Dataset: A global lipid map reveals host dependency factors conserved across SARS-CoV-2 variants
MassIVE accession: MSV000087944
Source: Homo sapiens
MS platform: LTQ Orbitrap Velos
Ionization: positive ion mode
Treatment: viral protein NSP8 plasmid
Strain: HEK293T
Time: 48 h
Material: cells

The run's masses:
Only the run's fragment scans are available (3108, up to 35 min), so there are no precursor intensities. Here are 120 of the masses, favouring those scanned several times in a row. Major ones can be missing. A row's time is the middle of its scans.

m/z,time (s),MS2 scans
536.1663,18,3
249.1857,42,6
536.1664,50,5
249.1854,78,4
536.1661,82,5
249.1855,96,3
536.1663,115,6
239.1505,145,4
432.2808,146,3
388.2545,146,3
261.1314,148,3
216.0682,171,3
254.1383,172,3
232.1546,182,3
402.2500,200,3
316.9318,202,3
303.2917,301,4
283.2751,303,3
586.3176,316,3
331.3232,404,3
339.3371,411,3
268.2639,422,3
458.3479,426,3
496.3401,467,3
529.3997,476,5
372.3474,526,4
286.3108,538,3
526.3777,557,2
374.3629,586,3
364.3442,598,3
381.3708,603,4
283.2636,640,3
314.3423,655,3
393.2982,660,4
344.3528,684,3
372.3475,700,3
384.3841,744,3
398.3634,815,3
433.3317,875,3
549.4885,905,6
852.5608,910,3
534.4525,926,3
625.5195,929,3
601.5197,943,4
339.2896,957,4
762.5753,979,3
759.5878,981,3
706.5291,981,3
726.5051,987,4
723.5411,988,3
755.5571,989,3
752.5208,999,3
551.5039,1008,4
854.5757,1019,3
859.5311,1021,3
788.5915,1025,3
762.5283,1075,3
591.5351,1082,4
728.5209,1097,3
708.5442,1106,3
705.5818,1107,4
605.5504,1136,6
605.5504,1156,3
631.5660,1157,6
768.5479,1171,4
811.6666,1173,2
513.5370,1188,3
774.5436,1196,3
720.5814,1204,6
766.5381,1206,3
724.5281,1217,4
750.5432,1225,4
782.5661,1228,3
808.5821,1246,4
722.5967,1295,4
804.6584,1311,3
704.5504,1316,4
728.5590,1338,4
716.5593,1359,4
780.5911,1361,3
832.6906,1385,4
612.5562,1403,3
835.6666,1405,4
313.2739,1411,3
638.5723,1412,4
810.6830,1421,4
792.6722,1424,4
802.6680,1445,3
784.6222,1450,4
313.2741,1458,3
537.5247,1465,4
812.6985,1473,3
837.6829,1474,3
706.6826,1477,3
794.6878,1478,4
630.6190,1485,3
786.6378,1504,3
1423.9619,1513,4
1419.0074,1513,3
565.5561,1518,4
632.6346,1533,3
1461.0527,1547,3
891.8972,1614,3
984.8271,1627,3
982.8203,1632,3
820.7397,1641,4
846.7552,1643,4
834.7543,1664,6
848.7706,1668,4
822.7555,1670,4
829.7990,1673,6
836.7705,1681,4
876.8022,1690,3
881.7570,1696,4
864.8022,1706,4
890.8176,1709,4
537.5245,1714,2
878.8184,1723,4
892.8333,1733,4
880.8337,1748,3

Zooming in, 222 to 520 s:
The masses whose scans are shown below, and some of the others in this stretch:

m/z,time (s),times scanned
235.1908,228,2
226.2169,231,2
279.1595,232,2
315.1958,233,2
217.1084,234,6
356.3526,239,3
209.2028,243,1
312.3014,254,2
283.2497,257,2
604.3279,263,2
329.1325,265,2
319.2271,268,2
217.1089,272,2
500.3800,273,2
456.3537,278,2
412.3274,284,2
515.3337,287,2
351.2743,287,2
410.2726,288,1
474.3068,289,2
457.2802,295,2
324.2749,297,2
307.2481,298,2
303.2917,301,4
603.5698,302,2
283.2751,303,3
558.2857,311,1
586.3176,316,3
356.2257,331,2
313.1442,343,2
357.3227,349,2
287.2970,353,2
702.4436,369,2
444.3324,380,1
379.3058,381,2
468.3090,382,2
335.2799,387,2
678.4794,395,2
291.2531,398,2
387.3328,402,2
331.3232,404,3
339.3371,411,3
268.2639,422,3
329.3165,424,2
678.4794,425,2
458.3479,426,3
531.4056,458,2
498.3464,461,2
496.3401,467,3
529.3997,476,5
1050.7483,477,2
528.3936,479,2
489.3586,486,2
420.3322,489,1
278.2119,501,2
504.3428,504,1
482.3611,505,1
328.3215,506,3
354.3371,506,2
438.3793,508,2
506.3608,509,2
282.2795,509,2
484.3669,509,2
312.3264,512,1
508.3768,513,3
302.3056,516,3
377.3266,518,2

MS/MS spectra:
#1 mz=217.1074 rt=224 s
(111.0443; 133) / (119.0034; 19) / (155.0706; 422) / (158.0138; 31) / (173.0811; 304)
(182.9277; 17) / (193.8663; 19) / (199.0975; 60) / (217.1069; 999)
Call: Ion formula probably C10H17O5+. The call may need more than this one scan. Confidence 0.66.
Assigned peaks:
- 111.0443 C6H7O2+
- 155.0706 C8H11O3+ loss of C2H6O2
- 173.0811 C8H13O4+ loss of C2H4O
- 199.0975 C10H15O4+ loss of H2O
- 217.1069 C10H17O5+ precursor
Candidates, with the chance of each:
- bis(2-hydroxyethyl) hexanedioate, O=C(CCCCC(=O)OCCO)OCCO as [M+H-H2O]+: 0.09
- Lactone G (AA-DEG), O=C1CCCCC(=O)OCCOCCO1 as [M+H]+: 0.09
- 6-[2-(2-hydroxyethoxy)ethoxy]-6-oxohexanoic acid, O=C(O)CCCCC(=O)OCCOCCO as [M+H-H2O]+: 0.06
- none of these: 0.76

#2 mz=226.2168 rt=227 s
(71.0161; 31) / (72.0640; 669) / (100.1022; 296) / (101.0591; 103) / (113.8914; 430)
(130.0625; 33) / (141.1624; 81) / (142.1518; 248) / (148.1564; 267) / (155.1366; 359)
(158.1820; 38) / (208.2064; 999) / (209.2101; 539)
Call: Ion formula probably C14H28NO+. Much of the strong signal is not assigned to this ion.

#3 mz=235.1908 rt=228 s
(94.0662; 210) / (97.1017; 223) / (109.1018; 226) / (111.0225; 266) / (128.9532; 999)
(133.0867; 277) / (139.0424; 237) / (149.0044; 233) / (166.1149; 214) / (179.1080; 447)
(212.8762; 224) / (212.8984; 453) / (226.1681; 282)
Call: Ion formula probably C12H27O4+. A better scan would help confirm this.

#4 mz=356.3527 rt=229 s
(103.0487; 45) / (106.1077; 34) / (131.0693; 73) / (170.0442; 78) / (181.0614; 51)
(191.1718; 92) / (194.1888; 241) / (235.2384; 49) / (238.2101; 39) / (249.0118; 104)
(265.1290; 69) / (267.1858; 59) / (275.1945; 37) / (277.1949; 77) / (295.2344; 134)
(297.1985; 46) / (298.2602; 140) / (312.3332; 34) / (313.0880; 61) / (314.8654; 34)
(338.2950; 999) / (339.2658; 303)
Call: Ion formula probably C22H46NO2+. Much of the strong signal is not assigned to this ion.

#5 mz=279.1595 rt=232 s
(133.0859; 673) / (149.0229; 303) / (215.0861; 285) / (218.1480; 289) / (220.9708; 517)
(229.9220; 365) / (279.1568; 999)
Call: Ion C16H23O4+, likely [M+H]+ of C16H22O4; structure open.

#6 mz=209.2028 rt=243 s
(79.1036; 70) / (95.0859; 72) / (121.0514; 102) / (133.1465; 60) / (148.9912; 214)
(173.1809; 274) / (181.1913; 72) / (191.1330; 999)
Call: Neutral losses: 2 H2O to 173.1809. Low-mass fragments fit 95.0859 C7H11+. No formula scored well. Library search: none.

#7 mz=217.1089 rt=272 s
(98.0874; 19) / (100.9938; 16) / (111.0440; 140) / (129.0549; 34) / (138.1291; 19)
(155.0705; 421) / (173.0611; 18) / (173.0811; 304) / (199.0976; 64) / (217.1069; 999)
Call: Neutral losses: H2O to 199.0976. Low-mass fragments fit 173.0811 C8H13O4+, 155.0705 C8H11O3+, 129.0549 C6H9O3+, 111.0440 C6H7O2+. No formula scored well. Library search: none.

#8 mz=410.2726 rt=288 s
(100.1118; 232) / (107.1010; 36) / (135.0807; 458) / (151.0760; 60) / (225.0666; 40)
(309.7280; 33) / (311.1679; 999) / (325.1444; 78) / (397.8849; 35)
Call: Formula candidates: C23H40NO3S+ 0.75. Top candidate: [M+H]+ of C23H39NO3S. If C23H40NO3S+: fragments: 311.1679 C17H27O3S+, 151.0760 C9H11O2+, 135.0807 C9H11O+, 100.1118 C6H14N+. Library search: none.

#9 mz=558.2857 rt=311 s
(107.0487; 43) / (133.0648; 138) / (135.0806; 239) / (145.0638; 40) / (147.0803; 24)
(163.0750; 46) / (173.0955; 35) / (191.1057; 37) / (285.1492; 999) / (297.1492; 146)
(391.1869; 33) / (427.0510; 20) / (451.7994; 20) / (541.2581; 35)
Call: Ion C34H40NO6+, likely [M+NH4]+ of C34H36O6; structure open. Confidence 0.95.
Assigned peaks:
- 107.0487 C7H7O+
- 133.0648 C9H9O+
- 135.0806 C9H11O+
- 163.0750 C10H11O2+
- 285.1492 C18H21O3+
- 297.1492 C19H21O3+

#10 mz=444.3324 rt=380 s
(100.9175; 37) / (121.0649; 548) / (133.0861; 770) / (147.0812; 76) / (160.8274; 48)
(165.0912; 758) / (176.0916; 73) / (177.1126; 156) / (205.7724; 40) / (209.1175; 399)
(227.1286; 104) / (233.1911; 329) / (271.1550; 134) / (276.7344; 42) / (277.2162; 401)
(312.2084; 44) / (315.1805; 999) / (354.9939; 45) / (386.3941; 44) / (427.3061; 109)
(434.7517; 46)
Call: Ion formula C24H46NO6+; adduct and structure open. Confidence 1.00. Likely class: Benzene and substituted derivatives.
Assigned peaks:
- 121.0649 C8H9O+
- 147.0812 C10H11O+
- 165.0912 C10H13O2+
- 176.0916 C7H14NO4+
- 209.1175 C12H17O3+
- 227.1286 C12H19O4+
- 233.1911 C16H25O+
- 271.1550 C14H23O5+
- 315.1805 C16H27O6+
- 427.3061 C24H43O6+ loss of NH3

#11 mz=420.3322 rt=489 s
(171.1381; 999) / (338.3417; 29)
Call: Ion formula C22H46NO6+; adduct and structure open. Confidence 0.90.
Assigned peaks:
- 171.1381 C10H19O2+

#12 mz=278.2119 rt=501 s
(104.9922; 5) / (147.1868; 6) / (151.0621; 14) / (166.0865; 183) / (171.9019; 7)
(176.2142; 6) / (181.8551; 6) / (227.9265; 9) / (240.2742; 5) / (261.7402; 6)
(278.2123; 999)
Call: Ion C17H28NO2+, likely [M+H]+ of C17H27NO2; structure open. A better scan would help confirm this. Confidence 0.82.
Assigned peaks:
- 166.0865 C9H12NO2+
- 278.2123 C17H28NO2+ precursor
Candidates for C17H27NO2 [M+H]+, with the chance of each:
- 2-Ethylhexyl 4-(dimethylamino)benzoate, CCCCC(CC)COC(=O)c1ccc(N(C)C)cc1: 0.31
- octyl 4-(dimethylamino)benzoate, CCCCCCCCOC(=O)c1ccc(N(C)C)cc1: 0.03
- none of these: 0.66

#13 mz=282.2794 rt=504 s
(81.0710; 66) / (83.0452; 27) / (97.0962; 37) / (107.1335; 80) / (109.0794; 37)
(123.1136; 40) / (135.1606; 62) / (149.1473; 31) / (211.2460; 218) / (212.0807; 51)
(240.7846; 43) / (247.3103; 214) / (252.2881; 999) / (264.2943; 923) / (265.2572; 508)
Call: Ion formula probably C18H36NO+. Much of the strong signal is not assigned to this ion.

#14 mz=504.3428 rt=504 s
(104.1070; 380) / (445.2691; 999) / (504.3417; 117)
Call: A weak lead: LPC O-16:0, C24H52NO6P, [M+Na]+. Confidence 0.63.
Assigned peaks:
- 104.1070 C5H14NO+
- 445.2691 C21H43NaO6P+ loss of C3H9N
- 504.3417 C24H52NNaO6P+ precursor

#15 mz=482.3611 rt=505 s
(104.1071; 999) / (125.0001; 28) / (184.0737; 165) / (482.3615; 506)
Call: Appears at about the same time as scan 14, and together they fit one molecule, C24H52NO6P, as [M+Na]+ there and [M+H]+ here. Probably LPC O-16:0, C24H52NO6P, as [M+H]+. Confidence 0.84.
Assigned peaks:
- 104.1071 C5H14NO+
- 184.0737 C5H15NO4P+
- 482.3615 C24H53NO6P+ precursor

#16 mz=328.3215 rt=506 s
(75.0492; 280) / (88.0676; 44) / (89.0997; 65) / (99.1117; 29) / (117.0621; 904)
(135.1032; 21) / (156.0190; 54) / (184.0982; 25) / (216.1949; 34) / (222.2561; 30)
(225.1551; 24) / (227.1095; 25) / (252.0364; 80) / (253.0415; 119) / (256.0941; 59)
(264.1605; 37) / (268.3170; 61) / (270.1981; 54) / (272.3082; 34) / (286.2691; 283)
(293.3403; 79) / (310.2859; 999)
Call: Ion formula C20H42NO2+; adduct and structure open. A better scan would help confirm this. Much of the strong signal is not assigned to this ion.

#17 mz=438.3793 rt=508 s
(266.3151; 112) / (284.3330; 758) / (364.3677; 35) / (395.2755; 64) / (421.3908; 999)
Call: Ion formula probably C23H52NO6+. A better scan would help confirm this. Much of the strong signal is not assigned to this ion.

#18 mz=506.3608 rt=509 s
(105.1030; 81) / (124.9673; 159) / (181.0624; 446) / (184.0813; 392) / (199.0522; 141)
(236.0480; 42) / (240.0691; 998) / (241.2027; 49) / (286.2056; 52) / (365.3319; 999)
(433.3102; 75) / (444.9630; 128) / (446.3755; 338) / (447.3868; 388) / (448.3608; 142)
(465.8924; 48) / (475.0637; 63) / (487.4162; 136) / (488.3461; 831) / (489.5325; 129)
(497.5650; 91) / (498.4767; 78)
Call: Ion formula probably C26H53NO6P+.

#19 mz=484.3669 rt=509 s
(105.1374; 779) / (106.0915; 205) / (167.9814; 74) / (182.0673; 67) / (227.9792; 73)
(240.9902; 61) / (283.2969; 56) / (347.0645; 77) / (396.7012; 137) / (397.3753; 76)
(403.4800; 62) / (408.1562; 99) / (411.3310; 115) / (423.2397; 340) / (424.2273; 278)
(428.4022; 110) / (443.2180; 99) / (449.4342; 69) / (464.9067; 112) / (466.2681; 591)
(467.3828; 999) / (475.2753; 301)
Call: Ion formula probably C24H53NO6P+. What was isolated is the M+2 isotope of that ion.

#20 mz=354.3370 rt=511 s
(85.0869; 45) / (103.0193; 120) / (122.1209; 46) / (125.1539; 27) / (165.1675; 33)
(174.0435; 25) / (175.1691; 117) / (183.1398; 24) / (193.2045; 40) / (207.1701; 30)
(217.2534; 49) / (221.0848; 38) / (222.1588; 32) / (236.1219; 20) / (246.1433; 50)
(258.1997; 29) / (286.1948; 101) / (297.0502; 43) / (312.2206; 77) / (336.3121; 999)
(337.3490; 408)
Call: Ion formula probably C22H44NO2+. Much of the strong signal is not assigned to this ion.

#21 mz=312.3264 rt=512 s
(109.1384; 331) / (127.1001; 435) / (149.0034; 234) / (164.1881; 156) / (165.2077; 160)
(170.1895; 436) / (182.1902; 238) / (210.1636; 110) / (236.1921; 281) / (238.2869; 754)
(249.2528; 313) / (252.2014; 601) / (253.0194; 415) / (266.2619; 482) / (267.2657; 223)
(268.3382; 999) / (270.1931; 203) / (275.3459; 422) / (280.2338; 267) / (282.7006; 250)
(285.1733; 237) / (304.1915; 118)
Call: Ion formula probably C20H42NO+. Much of the strong signal is not assigned to this ion.

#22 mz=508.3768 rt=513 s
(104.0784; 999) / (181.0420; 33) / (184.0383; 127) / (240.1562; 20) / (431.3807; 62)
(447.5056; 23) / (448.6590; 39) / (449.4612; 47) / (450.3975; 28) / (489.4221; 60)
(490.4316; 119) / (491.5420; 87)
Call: Ion formula probably C26H55NO6P+. Much of the strong signal is not assigned to this ion.

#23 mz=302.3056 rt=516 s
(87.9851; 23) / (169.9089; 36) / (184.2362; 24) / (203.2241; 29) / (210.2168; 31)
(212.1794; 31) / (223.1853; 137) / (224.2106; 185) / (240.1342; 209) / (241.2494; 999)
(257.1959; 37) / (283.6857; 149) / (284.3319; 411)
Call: Ion formula C18H40NO2+; adduct and structure open. Much of the strong signal is not assigned to this ion.

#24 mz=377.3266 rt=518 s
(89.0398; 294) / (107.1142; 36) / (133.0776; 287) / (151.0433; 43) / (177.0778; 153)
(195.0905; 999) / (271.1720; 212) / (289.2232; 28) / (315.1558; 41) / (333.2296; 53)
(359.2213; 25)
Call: Ion formula C21H45O5+; adduct and structure open. A better scan would help confirm this. Much of the strong signal is not assigned to this ion.

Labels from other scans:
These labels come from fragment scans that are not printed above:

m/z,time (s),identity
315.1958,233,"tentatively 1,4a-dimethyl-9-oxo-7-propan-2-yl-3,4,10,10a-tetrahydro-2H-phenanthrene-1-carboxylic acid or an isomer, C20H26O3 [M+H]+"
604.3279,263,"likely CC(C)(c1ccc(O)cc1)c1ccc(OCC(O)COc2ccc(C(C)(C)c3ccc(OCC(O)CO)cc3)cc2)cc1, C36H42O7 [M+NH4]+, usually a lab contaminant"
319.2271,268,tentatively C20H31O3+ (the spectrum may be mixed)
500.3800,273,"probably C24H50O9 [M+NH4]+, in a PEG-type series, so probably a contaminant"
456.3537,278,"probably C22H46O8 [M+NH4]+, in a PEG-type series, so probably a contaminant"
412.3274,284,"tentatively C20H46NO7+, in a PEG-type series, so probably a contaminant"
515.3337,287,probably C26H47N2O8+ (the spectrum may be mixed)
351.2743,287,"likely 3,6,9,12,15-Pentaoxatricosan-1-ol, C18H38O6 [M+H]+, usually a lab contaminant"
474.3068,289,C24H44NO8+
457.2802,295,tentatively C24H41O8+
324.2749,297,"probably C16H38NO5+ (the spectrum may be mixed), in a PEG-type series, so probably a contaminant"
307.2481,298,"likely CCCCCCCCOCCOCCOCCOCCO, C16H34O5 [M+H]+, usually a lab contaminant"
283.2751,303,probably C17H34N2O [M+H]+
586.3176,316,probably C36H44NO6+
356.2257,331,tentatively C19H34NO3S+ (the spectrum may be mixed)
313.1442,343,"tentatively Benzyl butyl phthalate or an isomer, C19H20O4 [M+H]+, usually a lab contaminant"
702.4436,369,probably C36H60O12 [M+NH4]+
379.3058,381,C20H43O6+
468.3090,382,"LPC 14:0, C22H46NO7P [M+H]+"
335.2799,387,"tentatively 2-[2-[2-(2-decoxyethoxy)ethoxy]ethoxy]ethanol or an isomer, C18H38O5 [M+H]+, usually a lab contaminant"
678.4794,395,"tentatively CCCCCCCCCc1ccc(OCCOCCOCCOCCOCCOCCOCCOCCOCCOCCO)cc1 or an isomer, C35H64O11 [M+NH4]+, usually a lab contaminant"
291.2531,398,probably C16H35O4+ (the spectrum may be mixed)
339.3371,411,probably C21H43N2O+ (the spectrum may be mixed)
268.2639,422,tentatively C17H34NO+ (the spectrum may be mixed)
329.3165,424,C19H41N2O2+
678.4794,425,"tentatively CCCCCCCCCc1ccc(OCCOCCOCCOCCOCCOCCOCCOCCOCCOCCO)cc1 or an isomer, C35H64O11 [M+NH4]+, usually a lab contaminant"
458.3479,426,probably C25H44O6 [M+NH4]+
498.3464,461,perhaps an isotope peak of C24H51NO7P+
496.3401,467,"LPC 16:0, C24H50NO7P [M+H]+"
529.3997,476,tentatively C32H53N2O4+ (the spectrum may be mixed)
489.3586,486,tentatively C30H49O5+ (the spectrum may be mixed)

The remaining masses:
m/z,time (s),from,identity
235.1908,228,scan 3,tentatively C12H27O4+
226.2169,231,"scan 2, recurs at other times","tentatively C14H28NO+ (the spectrum may be mixed) (perhaps background, or a peak's tail)"
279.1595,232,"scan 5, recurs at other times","probably C16H22O4 [M+H]+ (perhaps background, or a peak's tail)"
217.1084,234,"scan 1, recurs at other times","tentatively C10H17O5+ (perhaps background, or a peak's tail)"
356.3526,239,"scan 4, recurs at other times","tentatively C22H46NO2+ (the spectrum may be mixed) (perhaps background, or a peak's tail)"
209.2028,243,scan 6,no label
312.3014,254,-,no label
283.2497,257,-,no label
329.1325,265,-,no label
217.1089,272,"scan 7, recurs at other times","no label (perhaps background, or a peak's tail)"
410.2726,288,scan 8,no label
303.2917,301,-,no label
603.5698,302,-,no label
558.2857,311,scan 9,probably C34H36O6 [M+NH4]+
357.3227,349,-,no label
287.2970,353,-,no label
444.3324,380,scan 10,"C24H46NO6+, in a PEG-type series, so probably a contaminant"
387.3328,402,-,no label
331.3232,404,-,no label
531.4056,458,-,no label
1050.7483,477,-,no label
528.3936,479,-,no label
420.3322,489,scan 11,C22H46NO6+
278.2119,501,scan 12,probably C17H27NO2 [M+H]+
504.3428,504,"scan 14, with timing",probably [M+Na]+ of the molecule that gives 482.3611 (likely LPC O-16:0)
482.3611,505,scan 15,"likely LPC O-16:0, C24H52NO6P [M+H]+"
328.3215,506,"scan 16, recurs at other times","probably C20H42NO2+ (the spectrum may be mixed) (perhaps background, or a peak's tail)"
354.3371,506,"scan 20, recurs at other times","tentatively C22H44NO2+ (the spectrum may be mixed) (perhaps background, or a peak's tail)"
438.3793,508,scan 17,tentatively C23H52NO6+ (the spectrum may be mixed)
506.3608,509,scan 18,tentatively C26H53NO6P+
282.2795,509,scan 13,tentatively C18H36NO+ (the spectrum may be mixed)
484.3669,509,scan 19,perhaps an isotope peak of C24H53NO6P+
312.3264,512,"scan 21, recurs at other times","tentatively C20H42NO+ (the spectrum may be mixed) (perhaps background, or a peak's tail)"
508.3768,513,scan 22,tentatively C26H55NO6P+ (the spectrum may be mixed)
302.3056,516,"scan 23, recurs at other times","probably C18H40NO2+ (the spectrum may be mixed) (perhaps background, or a peak's tail)"
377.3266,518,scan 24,probably C21H45O5+ (the spectrum may be mixed)

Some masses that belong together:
- At 505 s, 2 masses probably come from one molecule, likely LPC O-16:0 (C24H52NO6P): 482.3611 [M+H]+ and 504.3428 [M+Na]+.